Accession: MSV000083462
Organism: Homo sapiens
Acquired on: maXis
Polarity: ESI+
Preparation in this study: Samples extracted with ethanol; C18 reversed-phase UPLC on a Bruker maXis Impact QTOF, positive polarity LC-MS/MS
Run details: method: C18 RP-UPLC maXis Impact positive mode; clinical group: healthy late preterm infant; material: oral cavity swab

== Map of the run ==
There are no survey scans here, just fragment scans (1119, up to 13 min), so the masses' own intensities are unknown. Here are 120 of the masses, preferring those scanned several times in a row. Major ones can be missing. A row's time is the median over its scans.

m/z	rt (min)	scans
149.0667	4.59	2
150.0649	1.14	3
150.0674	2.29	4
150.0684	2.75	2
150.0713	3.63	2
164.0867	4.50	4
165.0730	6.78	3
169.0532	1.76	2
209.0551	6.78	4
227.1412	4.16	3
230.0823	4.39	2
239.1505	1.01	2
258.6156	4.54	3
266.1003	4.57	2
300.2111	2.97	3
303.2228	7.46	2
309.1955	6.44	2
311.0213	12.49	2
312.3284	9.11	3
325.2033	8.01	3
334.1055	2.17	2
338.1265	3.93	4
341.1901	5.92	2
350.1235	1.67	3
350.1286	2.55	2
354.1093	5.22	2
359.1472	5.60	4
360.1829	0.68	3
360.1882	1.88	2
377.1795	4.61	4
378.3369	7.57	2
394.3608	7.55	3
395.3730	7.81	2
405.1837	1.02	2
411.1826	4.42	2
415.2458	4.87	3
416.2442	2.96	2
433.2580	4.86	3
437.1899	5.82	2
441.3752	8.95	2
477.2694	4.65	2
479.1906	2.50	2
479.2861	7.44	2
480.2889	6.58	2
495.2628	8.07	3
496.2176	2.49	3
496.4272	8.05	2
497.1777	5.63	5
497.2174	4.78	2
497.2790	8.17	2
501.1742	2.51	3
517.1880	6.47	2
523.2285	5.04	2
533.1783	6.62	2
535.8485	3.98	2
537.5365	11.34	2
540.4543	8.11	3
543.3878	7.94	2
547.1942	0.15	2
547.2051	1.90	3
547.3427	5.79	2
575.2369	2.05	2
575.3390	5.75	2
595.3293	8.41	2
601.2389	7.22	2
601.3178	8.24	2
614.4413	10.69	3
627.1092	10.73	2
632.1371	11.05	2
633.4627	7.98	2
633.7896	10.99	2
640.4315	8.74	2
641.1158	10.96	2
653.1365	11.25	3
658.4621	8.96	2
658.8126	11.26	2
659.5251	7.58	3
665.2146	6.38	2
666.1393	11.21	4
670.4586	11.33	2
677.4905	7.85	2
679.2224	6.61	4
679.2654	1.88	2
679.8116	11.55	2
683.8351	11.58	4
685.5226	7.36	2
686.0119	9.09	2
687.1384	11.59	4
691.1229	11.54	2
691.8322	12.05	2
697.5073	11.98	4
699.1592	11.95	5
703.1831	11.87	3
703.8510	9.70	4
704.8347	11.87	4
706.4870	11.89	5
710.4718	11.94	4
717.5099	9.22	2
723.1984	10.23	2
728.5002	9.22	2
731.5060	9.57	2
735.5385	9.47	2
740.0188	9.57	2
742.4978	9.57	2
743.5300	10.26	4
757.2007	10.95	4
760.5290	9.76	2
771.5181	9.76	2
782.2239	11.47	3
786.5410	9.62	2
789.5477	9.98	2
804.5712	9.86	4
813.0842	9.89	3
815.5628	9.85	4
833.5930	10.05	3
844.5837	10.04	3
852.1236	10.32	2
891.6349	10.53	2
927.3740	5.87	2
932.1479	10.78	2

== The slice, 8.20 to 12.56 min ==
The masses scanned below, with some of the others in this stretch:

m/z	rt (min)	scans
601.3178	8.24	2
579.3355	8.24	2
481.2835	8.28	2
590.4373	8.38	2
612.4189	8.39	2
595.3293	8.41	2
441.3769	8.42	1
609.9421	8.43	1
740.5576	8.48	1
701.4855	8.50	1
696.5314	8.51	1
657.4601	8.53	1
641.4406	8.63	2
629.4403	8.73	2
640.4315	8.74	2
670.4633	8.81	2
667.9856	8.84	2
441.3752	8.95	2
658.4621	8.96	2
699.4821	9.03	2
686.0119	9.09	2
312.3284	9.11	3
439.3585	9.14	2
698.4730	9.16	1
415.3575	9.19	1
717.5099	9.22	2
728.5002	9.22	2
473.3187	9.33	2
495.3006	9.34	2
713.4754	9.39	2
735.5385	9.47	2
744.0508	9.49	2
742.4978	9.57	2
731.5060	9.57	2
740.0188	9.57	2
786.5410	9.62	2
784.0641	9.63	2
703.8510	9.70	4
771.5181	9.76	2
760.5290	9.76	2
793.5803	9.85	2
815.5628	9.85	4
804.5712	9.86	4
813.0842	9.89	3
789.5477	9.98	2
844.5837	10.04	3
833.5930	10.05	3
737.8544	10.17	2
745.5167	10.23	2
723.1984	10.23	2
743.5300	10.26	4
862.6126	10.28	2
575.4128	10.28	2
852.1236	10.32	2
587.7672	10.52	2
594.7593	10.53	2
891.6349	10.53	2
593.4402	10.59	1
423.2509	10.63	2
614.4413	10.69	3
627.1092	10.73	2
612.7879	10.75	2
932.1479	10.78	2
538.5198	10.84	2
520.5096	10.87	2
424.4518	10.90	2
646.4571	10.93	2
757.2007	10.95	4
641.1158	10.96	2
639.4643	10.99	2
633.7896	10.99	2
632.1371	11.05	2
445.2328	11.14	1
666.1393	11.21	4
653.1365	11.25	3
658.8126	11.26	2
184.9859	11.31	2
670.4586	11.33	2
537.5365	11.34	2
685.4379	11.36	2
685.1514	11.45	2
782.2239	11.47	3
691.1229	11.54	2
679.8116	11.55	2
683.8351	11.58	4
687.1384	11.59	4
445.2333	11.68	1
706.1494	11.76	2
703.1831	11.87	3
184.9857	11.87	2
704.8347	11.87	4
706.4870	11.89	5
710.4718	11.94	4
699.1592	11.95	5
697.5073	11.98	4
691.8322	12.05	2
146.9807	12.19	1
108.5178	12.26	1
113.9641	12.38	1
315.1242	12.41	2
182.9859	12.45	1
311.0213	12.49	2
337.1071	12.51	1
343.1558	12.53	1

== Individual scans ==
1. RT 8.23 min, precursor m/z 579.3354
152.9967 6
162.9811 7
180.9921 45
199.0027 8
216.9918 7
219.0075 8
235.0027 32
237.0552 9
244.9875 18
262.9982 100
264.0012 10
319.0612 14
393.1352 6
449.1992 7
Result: Ion formula probably C28H52O10P+. This scan alone may not settle the call.

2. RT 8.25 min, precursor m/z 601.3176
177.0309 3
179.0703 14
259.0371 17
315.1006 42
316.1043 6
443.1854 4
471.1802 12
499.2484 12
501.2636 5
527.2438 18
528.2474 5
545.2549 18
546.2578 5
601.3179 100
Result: C28H51NaO10P+; most likely C28H51O10P as [M+Na]+. No structure assigned. This scan alone may not settle the call.
Peaks:
471.1802 C20H33NaO9P+
527.2438 C24H41NaO9P+
545.2549 C24H43NaO10P+
601.3179 precursor

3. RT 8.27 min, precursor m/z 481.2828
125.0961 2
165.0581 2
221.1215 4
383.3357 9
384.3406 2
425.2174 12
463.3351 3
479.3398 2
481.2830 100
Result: Ion formula probably C32H37N2O2+. This scan alone may not settle the call.

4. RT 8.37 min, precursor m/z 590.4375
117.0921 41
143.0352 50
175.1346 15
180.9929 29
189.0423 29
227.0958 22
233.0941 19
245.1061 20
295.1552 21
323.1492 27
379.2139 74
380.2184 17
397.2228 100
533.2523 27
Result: No confident formula. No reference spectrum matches.

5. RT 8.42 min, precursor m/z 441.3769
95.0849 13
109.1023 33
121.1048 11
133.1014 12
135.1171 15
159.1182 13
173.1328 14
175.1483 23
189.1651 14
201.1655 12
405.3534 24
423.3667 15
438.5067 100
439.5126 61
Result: Composition C30H49O2+; not identified further. This scan alone may not settle the call.
Peaks:
95.0849 C7H11+
109.1023 C8H13+
133.1014 C10H13+
135.1171 C10H15+
159.1182 C12H15+
173.1328 C13H17+
175.1483 C13H19+
189.1651 C14H21+
201.1655 C15H21+
405.3534 C30H45+
423.3667 C30H47O+

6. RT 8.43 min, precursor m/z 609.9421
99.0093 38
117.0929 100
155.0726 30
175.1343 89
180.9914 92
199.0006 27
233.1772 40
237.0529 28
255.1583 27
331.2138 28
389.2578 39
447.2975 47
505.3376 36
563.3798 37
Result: By mass alone: 117.0929 C6H13O2+, 99.0093 C4H3O3+. No confident formula. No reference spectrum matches.

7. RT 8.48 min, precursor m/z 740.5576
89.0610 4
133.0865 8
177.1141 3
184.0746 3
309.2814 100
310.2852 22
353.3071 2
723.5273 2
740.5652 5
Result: C38H78NO12+; most likely C38H74O12 as [M+NH4]+. No structure assigned. This scan alone may not settle the call.
Peaks:
133.0865 C6H13O3+
309.2814 C20H37O2+
Structure candidates for C38H74O12 [M+NH4]+, most likely first:
0.18 CCCCCCCCC=CCCCCCCCC(=O)OCCOCCOCCOCCOCCOCCOCCOCCOCCOCCO (in silico)
0.82 something else

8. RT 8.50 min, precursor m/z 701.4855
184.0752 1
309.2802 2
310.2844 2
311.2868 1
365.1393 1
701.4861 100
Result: Tentatively CCCCCCCCC=CCCCCCCCC(=O)OCCOCCOCCOCCOCCOCCOCCOCCOCCO or a related isomer (C36H70O11, [M+Na]+). This scan alone may not settle the call.

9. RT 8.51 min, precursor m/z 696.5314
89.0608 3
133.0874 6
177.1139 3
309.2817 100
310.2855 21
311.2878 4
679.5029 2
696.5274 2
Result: Comes out with scan 8, and together they fit one molecule, C36H70O11, as [M+Na]+ there and [M+NH4]+ here. Tentatively CCCCCCCCC=CCCCCCCCC(=O)OCCOCCOCCOCCOCCOCCOCCOCCOCCO or a related isomer (C36H70O11, [M+NH4]+).
Peaks:
133.0874 C6H13O3+
309.2817 C20H37O2+
696.5274 precursor

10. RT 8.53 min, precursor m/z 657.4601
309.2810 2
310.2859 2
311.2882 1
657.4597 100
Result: Tentatively CCCCCCCCC=CCCCCCCCC(=O)OCCOCCOCCOCCOCCOCCOCCOCCO or a related isomer (C34H66O10, [M+Na]+). This scan alone may not settle the call.
Peaks:
309.2810 C20H37O2+
657.4597 precursor

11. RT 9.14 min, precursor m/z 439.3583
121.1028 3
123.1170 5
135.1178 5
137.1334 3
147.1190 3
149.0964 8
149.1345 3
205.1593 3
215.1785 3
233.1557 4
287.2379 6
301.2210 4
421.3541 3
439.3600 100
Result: C30H47O2+; most likely C30H46O2 as [M+H]+. No structure assigned. Likely class: Prenol lipids.
Peaks:
121.1028 C9H13+
123.1170 C9H15+
135.1178 C10H15+
137.1334 C10H17+
147.1190 C11H15+
149.0964 C10H13O+
149.1345 C11H17+
205.1593 C14H21O+
215.1785 C16H23+
233.1557 C15H21O2+
287.2379 C20H31O+
439.3600 precursor

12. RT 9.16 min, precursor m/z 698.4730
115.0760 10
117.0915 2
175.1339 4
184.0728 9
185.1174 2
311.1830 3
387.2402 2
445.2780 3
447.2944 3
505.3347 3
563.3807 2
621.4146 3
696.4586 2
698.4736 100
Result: Lipid: PC 30:4 (C38H68NO8P, [M+H]+).
Peaks:
115.0760 C6H11O2+
117.0915 C6H13O2+
175.1339 C9H19O3+
184.0728 C5H15NO4P+
185.1174 C10H17O3+
505.3347 C26H50O7P+
698.4736 precursor

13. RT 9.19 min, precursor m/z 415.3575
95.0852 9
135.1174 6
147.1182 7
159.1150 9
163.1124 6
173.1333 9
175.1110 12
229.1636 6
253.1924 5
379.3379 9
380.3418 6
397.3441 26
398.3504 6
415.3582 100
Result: C28H47O2+; most likely C28H46O2 as [M+H]+. No structure assigned.
Peaks:
95.0852 C7H11+
135.1174 C10H15+
147.1182 C11H15+
163.1124 C11H15O+
173.1333 C13H17+
175.1110 C12H15O+
379.3379 C28H43+
397.3441 C28H45O+
415.3582 precursor

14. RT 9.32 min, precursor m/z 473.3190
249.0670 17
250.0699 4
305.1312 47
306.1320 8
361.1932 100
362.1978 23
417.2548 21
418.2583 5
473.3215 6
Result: C29H46O3P+; most likely C29H45O3P as [M+H]+. No structure assigned. Likely class: Benzene and substituted derivatives.
Peaks:
249.0670 C13H14O3P+
305.1312 C17H22O3P+
361.1932 C21H30O3P+
417.2548 C25H38O3P+
473.3215 precursor
Structure candidates for C29H45O3P [M+H]+, most likely first:
0.25 CC(C)(C)c1ccc(OP(C)(=O)Oc2ccc(C(C)(C)C)cc2C(C)(C)C)c(C(C)(C)C)c1
0.14 bis(2,4-ditert-butylphenyl) methyl phosphite, COP(Oc1ccc(C(C)(C)C)cc1C(C)(C)C)Oc1ccc(C(C)(C)C)cc1C(C)(C)C
0.11 Cc1cc(C(C)(C)C)c(OP(O)Oc2ccc(C(C)(C)C)cc2C(C)(C)C)c(C(C)(C)C)c1
0.50 something else

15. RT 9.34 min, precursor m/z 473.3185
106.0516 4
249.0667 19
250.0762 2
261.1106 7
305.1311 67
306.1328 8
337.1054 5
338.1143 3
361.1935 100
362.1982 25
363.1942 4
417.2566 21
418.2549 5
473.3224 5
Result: C29H46O3P+; most likely C29H45O3P as [M+H]+. No structure assigned. Likely class: Benzene and substituted derivatives.
Peaks:
249.0667 C13H14O3P+
305.1311 C17H22O3P+
361.1935 C21H30O3P+
417.2566 C25H38O3P+
473.3224 precursor
Structure candidates for C29H45O3P [M+H]+, most likely first:
0.25 CC(C)(C)c1ccc(OP(C)(=O)Oc2ccc(C(C)(C)C)cc2C(C)(C)C)c(C(C)(C)C)c1
0.14 bis(2,4-ditert-butylphenyl) methyl phosphite, COP(Oc1ccc(C(C)(C)C)cc1C(C)(C)C)Oc1ccc(C(C)(C)C)cc1C(C)(C)C
0.11 Cc1cc(C(C)(C)C)c(OP(O)Oc2ccc(C(C)(C)C)cc2C(C)(C)C)c(C(C)(C)C)c1
0.50 something else

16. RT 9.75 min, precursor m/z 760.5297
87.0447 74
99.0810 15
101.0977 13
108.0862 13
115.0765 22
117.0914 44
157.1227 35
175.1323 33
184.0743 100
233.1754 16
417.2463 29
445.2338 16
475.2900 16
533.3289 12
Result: ether phosphatidylcholine; PC O-36:8; C44H74NO7P; [M+H]+.
Peaks:
87.0447 C4H7O2+
99.0810 C6H11O+
101.0977 C6H13O+
115.0765 C6H11O2+
117.0914 C6H13O2+
157.1227 C9H17O2+
175.1323 C9H19O3+
233.1754 C12H25O4+
445.2338 C22H38O7P+

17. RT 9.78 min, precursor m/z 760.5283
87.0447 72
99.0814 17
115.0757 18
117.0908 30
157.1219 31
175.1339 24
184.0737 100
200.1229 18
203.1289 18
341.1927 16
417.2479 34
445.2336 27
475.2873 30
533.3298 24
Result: Level 3: PC O-36:8 | C44H74NO7P | [M+H]+.
Peaks:
87.0447 C4H7O2+
99.0814 C6H11O+
115.0757 C6H11O2+
117.0908 C6H13O2+
157.1219 C9H17O2+
175.1339 C9H19O3+
184.0737 C5H15NO4P+
203.1289 C10H19O4+
445.2336 C22H38O7P+
475.2873 C24H44O7P+

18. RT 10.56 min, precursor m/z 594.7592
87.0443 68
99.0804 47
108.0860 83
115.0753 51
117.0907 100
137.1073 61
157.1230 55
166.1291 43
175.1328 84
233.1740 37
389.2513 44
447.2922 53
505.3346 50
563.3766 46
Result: By mass alone: 87.0443 C4H7O2+. No confident formula. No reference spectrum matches.

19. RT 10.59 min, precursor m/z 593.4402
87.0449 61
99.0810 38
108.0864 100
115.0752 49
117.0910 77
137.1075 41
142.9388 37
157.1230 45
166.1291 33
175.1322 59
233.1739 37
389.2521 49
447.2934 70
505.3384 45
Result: By mass alone: 87.0449 C4H7O2+. No confident formula. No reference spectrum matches.

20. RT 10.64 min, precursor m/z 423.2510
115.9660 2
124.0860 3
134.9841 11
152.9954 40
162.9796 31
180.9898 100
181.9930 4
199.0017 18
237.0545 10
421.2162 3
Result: Tentatively dibutyl 2-dibutoxyphosphorylbutanedioate, CCCCOC(=O)CC(C(=O)OCCCC)P(=O)(OCCCC)OCCCC (C20H39O7P, [M+H]+). This scan alone may not settle the call.
Peaks:
134.9841 C3H4O4P+
152.9954 C3H6O5P+
162.9796 C4H4O5P+
180.9898 C4H6O6P+
237.0545 C8H14O6P+
Structure candidates for C20H39O7P [M+H]+, most likely first:
0.58 dibutyl 2-dibutoxyphosphorylbutanedioate, CCCCOC(=O)CC(C(=O)OCCCC)P(=O)(OCCCC)OCCCC
0.42 something else

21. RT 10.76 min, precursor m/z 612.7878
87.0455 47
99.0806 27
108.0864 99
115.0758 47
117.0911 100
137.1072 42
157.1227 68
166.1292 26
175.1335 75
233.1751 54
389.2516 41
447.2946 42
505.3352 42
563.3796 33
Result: By mass alone: 87.0455 C4H7O2+. No confident formula. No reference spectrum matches.

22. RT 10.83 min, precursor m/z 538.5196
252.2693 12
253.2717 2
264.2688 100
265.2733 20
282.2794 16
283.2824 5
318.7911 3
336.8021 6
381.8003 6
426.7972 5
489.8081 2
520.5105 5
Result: ceramide; Cer 18:1;O2/16:0; C34H67NO3; [M+H]+.
Peaks:
252.2693 C17H34N+
264.2688 C18H34N+
282.2794 C18H36NO+
520.5105 C34H66NO2+

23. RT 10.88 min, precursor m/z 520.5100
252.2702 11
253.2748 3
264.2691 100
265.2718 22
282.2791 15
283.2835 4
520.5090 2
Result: Comes out with scan 22, and together they fit one molecule, C34H67NO3, as [M+H]+ there and [M+H-H2O]+ here. Lipid: Cer 18:1;O2/16:0 (C34H67NO3, [M+H-H2O]+).
Peaks:
252.2702 C17H34N+
264.2691 C18H34N+
282.2791 C18H36NO+
520.5090 precursor

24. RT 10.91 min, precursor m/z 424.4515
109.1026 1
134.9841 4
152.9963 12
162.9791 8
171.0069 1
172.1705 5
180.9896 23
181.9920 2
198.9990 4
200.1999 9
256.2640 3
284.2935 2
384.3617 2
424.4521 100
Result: Composition C28H58NO+; not identified further. This scan alone may not settle the call.

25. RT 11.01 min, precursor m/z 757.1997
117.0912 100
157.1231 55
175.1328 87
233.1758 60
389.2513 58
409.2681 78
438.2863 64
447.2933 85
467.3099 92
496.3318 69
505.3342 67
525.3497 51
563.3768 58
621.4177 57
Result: No confident formula. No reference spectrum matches.

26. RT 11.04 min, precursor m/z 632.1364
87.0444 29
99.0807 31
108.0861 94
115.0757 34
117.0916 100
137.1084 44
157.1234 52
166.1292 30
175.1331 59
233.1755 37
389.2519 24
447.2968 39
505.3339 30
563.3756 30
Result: By mass alone: 137.1084 C8H13N2+, 87.0444 C4H7O2+. No confident formula. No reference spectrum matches.

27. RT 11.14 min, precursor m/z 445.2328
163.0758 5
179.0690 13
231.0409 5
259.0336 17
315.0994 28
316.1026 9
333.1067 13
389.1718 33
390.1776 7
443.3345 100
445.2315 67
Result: Ion formula probably C20H39NaO7P+. Likely class: Organic phosphonic acids and derivatives.
Peaks:
163.0758 C10H11O2+
259.0336 C8H13NaO6P+
315.0994 C12H21NaO6P+
333.1067 C12H23NaO7P+
389.1718 C16H31NaO7P+
445.2315 precursor

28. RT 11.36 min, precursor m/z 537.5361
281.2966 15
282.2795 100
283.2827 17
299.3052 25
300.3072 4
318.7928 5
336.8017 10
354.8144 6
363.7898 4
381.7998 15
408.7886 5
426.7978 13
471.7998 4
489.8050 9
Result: Tentatively N-[2-(hexadecanoylamino)ethyl]hexadecanamide, CCCCCCCCCCCCCCCC(=O)NCCNC(=O)CCCCCCCCCCCCCCC or a related isomer (C34H68N2O2, [M+H]+). Likely class: Fatty Acyls.
Peaks:
281.2966 C18H37N2+
282.2795 C18H36NO+
299.3052 C18H39N2O+

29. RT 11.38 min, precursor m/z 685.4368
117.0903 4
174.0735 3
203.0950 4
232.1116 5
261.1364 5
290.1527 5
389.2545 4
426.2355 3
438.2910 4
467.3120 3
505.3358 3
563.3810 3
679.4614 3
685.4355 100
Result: Ion formula probably C42H63NaO4P+. Another ion of the same compound would help confirm this.

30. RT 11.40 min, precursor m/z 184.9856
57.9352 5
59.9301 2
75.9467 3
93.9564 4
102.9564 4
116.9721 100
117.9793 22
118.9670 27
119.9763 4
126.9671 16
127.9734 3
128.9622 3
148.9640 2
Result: Reads as inorganic or metal-containing ion.

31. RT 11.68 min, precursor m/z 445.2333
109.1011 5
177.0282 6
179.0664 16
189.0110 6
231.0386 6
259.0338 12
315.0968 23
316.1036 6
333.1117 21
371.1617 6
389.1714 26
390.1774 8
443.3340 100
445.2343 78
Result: Ion formula probably C20H39NaO7P+.

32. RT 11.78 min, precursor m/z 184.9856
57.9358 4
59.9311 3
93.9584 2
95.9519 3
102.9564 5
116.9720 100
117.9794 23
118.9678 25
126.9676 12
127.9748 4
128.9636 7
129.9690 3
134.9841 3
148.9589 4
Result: Reads as inorganic or metal-containing ion.

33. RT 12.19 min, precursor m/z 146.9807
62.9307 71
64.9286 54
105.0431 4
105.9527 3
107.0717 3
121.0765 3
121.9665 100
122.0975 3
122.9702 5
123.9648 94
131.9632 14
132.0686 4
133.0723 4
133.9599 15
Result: Reads as inorganic or metal-containing ion.

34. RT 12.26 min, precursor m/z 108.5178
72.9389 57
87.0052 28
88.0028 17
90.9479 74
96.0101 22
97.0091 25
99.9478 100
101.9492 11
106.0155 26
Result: Reads as inorganic or metal-containing ion.

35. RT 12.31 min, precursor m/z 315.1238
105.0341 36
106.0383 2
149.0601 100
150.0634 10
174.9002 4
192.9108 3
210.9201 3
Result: [M+H]+ of C18H18O5, probably Diethylene glycol dibenzoate, O=C(OCCOCCOC(=O)c1ccccc1)c1ccccc1. This scan alone may not settle the call.
Peaks:
105.0341 C7H5O+ benzoyl
149.0601 C9H9O2+
Structure candidates for C18H18O5 [M+H]+, most likely first:
0.87 Diethylene glycol dibenzoate, O=C(OCCOCCOC(=O)c1ccccc1)c1ccccc1
0.13 something else

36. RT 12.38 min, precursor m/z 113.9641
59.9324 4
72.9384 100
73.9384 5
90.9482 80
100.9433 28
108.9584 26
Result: Reads as inorganic or metal-containing ion.

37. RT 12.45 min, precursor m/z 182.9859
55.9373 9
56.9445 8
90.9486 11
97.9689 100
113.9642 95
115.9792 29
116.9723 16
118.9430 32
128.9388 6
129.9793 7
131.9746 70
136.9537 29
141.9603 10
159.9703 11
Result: Reads as inorganic or metal-containing ion.

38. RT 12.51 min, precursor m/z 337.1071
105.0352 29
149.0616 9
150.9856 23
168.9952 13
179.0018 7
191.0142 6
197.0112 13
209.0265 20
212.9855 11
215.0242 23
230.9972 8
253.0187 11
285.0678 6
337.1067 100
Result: Ion formula probably C18H18NaO5+. This scan alone may not settle the call.

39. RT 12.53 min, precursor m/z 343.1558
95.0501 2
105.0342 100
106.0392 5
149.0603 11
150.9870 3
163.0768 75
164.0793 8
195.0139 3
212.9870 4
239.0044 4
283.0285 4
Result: Tentatively Di(propylene glycol) dibenzoate, CC(COCC(C)OC(=O)c1ccccc1)OC(=O)c1ccccc1 (C20H22O5, [M+H]+). Likely class: Benzene and substituted derivatives.
Peaks:
105.0342 C7H5O+
149.0603 C9H9O2+
163.0768 C10H11O2+
Structure candidates for C20H22O5 [M+H]+, most likely first:
0.59 Di(propylene glycol) dibenzoate, CC(COCC(C)OC(=O)c1ccccc1)OC(=O)c1ccccc1
0.11 2-(2-benzoyloxypropoxy)propyl benzoate, CC(COC(=O)c1ccccc1)OCC(C)OC(=O)c1ccccc1
0.10 3-(3-benzoyloxypropoxy)propyl benzoate, O=C(OCCCOCCCOC(=O)c1ccccc1)c1ccccc1
0.09 2-(1-benzoyloxypropan-2-yloxy)propyl benzoate, CC(COC(=O)c1ccccc1)OC(C)COC(=O)c1ccccc1
0.11 something else

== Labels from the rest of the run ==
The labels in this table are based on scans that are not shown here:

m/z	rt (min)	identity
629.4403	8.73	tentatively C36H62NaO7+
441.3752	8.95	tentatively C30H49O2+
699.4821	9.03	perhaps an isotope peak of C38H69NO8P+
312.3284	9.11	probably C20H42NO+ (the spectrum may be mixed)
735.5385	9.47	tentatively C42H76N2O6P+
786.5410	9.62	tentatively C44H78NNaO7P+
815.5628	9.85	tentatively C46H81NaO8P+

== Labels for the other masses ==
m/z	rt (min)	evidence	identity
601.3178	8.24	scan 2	probably C28H51O10P [M+Na]+
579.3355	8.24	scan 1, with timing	probably [M+H]+ of the molecule that gives 601.3178 (C28H51O10P)
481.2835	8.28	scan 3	tentatively C32H37N2O2+
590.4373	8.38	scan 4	no label
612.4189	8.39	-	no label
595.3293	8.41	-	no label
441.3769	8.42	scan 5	probably C30H49O2+
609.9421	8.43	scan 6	no label
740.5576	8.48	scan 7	probably C38H74O12 [M+NH4]+
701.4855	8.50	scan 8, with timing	probably [M+Na]+ of the molecule that gives 696.5314 (C36H70O11), usually a lab contaminant
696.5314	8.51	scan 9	tentatively CCCCCCCCC=CCCCCCCCC(=O)OCCOCCOCCOCCOCCOCCOCCOCCOCCO or an isomer, C36H70O11 [M+NH4]+, usually a lab contaminant
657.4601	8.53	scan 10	tentatively CCCCCCCCC=CCCCCCCCC(=O)OCCOCCOCCOCCOCCOCCOCCOCCO or an isomer, C34H66O10 [M+Na]+, usually a lab contaminant
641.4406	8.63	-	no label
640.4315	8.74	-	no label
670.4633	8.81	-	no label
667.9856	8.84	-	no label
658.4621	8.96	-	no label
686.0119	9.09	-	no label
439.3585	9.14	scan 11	probably C30H46O2 [M+H]+
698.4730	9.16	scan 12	PC 30:4, C38H68NO8P [M+H]+
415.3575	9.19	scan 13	probably C28H46O2 [M+H]+
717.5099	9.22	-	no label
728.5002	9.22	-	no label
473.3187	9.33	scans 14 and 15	probably C29H45O3P [M+H]+
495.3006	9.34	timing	probably [M+Na]+ of the molecule that gives 473.3187 (C29H45O3P)
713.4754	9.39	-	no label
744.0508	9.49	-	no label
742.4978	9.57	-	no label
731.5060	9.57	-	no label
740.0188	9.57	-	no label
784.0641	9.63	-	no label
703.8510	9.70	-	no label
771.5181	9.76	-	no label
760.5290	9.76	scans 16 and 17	PC O-36:8, C44H74NO7P [M+H]+
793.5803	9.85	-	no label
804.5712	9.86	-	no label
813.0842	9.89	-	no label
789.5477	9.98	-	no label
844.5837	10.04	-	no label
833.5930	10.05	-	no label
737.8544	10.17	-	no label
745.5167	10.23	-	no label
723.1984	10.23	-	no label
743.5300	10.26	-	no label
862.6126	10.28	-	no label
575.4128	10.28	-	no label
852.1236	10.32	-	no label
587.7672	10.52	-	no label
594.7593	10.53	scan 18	no label
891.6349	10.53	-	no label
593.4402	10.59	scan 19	no label
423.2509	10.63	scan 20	tentatively dibutyl 2-dibutoxyphosphorylbutanedioate, C20H39O7P [M+H]+, usually a lab contaminant
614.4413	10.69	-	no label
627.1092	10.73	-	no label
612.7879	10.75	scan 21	no label
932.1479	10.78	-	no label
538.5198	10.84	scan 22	Cer 18:1;O2/16:0, C34H67NO3 [M+H]+
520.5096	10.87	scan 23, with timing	probably [M+H-H2O]+ of the molecule that gives 538.5198 (Cer 18:1;O2/16:0)
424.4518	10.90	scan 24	probably C28H58NO+
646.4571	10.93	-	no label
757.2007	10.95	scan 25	no label
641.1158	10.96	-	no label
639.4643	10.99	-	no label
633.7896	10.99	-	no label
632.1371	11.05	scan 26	no label
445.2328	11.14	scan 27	tentatively C20H39NaO7P+
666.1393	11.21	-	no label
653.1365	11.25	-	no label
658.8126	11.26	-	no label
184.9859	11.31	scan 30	probably an inorganic or metal-containing ion
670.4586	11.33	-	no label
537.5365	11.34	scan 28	tentatively N-[2-(hexadecanoylamino)ethyl]hexadecanamide or an isomer, C34H68N2O2 [M+H]+, usually a lab contaminant
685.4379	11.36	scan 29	tentatively C42H63NaO4P+
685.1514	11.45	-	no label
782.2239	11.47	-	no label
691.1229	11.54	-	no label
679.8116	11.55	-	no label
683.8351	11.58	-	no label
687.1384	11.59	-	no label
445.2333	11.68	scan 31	tentatively C20H39NaO7P+
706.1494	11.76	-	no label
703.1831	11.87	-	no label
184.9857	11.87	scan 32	probably an inorganic or metal-containing ion
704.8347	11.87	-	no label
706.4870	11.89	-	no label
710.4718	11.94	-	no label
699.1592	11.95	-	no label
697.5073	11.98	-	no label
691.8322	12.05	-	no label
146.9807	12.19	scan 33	probably an inorganic or metal-containing ion
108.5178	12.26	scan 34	probably an inorganic or metal-containing ion
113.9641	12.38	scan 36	probably an inorganic or metal-containing ion
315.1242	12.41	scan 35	likely Diethylene glycol dibenzoate, C18H18O5 [M+H]+, usually a lab contaminant
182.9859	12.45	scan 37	probably an inorganic or metal-containing ion
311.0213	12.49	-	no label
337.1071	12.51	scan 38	tentatively C18H18NaO5+
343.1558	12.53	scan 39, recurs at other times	tentatively Di(propylene glycol) dibenzoate, C20H22O5 [M+H]+, usually a lab contaminant (perhaps background, or a peak's tail)

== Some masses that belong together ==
- At 8.24 min, 2 masses probably come from one molecule, C28H51O10P: 601.3178 [M+Na]+ and 579.3355 [M+H]+.
- At 8.51 min, 2 masses probably come from one molecule, tentatively CCCCCCCCC=CCCCCCCCC(=O)OCCOCCOCCOCCOCCOCCOCCOCCOCCO or an isomer (C36H70O11), usually a lab contaminant: 696.5314 [M+NH4]+ and 701.4855 [M+Na]+.
- At 9.33 min, 2 masses probably come from one molecule, C29H45O3P: 473.3187 [M+H]+ and 495.3006 [M+Na]+.
- At 10.84 min, 2 masses probably come from one molecule, Cer 18:1;O2/16:0 (C34H67NO3): 538.5198 [M+H]+ and 520.5096 [M+H-H2O]+.